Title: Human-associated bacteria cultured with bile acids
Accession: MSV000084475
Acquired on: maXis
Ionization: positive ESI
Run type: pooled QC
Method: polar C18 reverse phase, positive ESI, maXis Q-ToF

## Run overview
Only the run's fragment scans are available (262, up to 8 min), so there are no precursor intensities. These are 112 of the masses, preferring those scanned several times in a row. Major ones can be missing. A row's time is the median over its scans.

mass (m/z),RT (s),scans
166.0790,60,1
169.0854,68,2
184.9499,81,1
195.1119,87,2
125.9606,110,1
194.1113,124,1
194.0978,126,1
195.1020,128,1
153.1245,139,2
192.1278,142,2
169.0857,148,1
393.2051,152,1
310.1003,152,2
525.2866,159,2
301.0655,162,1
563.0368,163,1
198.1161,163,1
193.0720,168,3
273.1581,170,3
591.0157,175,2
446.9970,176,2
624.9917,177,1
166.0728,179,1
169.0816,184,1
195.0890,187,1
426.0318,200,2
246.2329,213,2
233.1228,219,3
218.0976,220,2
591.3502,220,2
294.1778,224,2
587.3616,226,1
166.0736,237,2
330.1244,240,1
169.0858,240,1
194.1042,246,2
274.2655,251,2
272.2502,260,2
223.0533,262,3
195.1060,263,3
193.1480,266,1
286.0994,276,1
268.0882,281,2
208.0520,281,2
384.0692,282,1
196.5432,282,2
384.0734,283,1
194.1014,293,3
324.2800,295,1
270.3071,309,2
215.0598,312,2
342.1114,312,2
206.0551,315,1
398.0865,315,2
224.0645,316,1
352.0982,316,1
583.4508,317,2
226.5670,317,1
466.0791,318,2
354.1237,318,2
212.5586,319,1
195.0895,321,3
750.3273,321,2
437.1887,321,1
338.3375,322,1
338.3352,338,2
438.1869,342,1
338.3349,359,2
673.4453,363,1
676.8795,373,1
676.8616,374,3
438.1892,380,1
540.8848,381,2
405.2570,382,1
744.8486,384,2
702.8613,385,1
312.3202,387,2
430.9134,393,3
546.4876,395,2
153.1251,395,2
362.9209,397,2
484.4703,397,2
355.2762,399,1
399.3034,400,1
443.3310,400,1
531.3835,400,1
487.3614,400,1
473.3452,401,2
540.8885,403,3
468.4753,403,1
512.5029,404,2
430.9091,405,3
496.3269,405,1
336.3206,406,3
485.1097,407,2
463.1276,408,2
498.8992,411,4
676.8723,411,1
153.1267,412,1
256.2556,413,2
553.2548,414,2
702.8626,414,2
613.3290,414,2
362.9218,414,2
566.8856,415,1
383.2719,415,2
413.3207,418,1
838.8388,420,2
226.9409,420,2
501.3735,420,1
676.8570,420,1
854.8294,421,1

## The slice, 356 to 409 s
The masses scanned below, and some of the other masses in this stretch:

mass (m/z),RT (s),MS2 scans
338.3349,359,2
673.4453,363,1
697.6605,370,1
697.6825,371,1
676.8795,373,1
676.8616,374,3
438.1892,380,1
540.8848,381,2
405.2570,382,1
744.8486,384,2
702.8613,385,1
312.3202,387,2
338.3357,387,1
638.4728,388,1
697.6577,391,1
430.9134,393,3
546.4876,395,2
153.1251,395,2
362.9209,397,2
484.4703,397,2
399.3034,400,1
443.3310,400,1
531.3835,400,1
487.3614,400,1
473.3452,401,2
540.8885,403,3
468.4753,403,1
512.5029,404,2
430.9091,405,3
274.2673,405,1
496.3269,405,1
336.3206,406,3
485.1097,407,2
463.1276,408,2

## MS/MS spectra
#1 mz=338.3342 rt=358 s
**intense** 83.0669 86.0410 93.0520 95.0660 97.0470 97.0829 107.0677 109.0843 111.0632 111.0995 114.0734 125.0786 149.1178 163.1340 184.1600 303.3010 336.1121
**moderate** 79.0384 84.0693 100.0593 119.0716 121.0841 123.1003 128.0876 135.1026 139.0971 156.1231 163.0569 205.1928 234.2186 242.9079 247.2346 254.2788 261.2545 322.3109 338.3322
Fragments with one fitting formula: 79.0384 C2H7O3+.

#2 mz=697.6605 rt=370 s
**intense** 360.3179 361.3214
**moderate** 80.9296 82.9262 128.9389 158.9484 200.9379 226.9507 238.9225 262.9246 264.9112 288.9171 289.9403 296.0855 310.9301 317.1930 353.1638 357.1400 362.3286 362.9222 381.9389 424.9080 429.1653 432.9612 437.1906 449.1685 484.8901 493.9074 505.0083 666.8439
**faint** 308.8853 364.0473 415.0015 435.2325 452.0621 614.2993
Best ion formula, uncertain: C44H86N2NaO2+. This scan alone may not settle the call. Some main peaks are unassigned, so the spectrum may be mixed.

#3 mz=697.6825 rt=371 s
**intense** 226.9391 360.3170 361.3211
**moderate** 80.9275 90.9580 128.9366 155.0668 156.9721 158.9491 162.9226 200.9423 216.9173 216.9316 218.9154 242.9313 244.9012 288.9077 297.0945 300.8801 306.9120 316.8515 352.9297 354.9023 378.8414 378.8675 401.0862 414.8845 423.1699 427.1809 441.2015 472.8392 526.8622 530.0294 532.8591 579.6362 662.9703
Likely inorganic or metal-containing ion. Confidence 0.65.

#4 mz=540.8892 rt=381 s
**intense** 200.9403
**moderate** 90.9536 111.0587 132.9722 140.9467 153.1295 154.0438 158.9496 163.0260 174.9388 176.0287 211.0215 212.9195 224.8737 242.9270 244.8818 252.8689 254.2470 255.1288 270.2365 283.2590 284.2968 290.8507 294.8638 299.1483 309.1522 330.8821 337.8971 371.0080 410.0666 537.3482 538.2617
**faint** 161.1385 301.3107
Likely inorganic or metal-containing ion. This scan alone may not settle the call. Confidence 0.77.

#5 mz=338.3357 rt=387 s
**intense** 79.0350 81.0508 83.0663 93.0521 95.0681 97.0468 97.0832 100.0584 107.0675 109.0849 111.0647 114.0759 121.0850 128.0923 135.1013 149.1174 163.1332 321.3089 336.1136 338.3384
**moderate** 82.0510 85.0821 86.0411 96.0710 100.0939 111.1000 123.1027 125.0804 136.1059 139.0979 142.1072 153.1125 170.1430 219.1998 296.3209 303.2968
Precursor loses NH3 to 321.3089. Fragments with one fitting formula: 135.1013 C6H15O3+, 121.0850 C5H13O3+.

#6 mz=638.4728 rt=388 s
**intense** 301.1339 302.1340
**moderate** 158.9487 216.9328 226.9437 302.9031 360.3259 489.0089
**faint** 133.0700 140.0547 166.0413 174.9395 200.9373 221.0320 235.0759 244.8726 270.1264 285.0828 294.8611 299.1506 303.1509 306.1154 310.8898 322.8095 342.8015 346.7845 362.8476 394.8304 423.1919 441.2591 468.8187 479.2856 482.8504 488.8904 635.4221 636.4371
Best ion formula, uncertain: C33H69NO8P+. This scan alone may not settle the call. Confidence 0.75.
Peak formulas, by exact mass:
  158.9487 C4O5P+
  140.0547 C3H10NO5+

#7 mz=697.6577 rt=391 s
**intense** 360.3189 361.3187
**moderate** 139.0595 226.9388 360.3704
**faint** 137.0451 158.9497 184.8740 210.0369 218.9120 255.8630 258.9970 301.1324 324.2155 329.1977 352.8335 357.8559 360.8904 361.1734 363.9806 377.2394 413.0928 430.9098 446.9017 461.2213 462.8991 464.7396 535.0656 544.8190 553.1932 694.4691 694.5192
Ion formula C44H86N2NaO2+; adduct and structure open. This scan alone may not settle the call. Some main peaks are unassigned, so the spectrum may be mixed.

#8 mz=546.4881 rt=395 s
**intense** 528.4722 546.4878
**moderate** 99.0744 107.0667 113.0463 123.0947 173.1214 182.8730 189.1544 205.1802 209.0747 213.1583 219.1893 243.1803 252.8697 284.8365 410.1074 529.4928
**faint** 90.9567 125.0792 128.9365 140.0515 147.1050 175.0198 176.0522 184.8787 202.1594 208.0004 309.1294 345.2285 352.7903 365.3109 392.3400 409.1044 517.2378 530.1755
Best ion formula, uncertain: C35H64NO3+. This scan alone may not settle the call.

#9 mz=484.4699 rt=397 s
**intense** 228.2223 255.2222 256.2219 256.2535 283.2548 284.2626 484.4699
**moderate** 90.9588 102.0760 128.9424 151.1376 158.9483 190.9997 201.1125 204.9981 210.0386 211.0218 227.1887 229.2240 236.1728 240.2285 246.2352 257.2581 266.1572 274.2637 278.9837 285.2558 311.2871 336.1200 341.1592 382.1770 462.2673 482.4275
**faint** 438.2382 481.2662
Best ion formula, uncertain: C30H62NO3+. This scan alone may not settle the call. Some main peaks are unassigned, so the spectrum may be mixed.

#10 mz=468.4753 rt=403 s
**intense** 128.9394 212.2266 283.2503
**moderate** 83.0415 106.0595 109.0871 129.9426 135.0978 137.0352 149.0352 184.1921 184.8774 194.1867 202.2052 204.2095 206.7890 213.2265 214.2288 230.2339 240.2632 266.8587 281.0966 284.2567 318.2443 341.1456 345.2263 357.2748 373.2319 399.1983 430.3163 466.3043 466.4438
Best ion formula, uncertain: C30H62NO2+. This scan alone may not settle the call. Some main peaks are unassigned, so the spectrum may be mixed.

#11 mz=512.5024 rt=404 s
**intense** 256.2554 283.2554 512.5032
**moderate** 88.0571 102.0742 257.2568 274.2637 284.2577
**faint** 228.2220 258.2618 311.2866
Best ion formula, uncertain: C32H66NO3+. This scan alone may not settle the call. Some main peaks are unassigned, so the spectrum may be mixed.

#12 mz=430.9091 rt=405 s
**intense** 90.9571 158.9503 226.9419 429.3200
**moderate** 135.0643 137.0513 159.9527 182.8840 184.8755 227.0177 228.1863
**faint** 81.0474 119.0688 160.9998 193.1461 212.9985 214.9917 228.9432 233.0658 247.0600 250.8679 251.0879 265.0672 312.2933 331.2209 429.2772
Likely inorganic or metal-containing ion. Confidence 0.80.

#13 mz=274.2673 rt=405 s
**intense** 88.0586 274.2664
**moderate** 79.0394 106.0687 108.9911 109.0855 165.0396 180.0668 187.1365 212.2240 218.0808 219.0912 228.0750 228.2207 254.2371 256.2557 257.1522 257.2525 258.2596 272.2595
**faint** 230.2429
Precursor loses H2O to 256.2557.

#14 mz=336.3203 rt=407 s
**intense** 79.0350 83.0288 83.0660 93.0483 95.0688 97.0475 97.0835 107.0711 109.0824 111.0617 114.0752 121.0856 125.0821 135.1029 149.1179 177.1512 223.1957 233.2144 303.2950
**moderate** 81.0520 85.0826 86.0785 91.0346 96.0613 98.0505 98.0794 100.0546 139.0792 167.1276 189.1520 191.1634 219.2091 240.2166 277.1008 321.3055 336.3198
Fragments with one fitting formula: 121.0856 C5H13O3+, 107.0711 C4H11O3+.

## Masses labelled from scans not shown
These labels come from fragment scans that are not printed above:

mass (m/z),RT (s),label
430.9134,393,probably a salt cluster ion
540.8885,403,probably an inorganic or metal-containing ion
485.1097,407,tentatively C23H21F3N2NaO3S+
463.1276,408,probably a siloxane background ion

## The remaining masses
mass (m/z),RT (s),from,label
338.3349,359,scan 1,unknown
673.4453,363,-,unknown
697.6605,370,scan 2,tentatively C44H86N2NaO2+ (the spectrum may be mixed)
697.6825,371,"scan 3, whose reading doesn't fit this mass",unknown
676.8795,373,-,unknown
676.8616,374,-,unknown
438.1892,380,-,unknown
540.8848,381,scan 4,probably an inorganic or metal-containing ion
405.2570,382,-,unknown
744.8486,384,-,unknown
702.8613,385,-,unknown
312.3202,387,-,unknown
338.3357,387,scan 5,unknown
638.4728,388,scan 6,tentatively C33H69NO8P+
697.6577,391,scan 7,probably C44H86N2NaO2+ (the spectrum may be mixed)
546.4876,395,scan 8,tentatively C35H64NO3+
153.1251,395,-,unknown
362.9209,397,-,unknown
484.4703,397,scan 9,tentatively C30H62NO3+ (the spectrum may be mixed)
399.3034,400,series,"likely an ethoxylated polymer, in a series 44.026 Da apart in neutral mass"
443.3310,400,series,"likely an ethoxylated polymer, in a series 44.026 Da apart in neutral mass"
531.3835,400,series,"likely an ethoxylated polymer, in a series 44.026 Da apart in neutral mass"
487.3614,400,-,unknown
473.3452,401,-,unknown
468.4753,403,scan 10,tentatively C30H62NO2+ (the spectrum may be mixed)
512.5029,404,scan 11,tentatively C32H66NO3+ (the spectrum may be mixed)
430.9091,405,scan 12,probably an inorganic or metal-containing ion
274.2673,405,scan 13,unknown
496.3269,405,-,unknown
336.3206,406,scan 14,unknown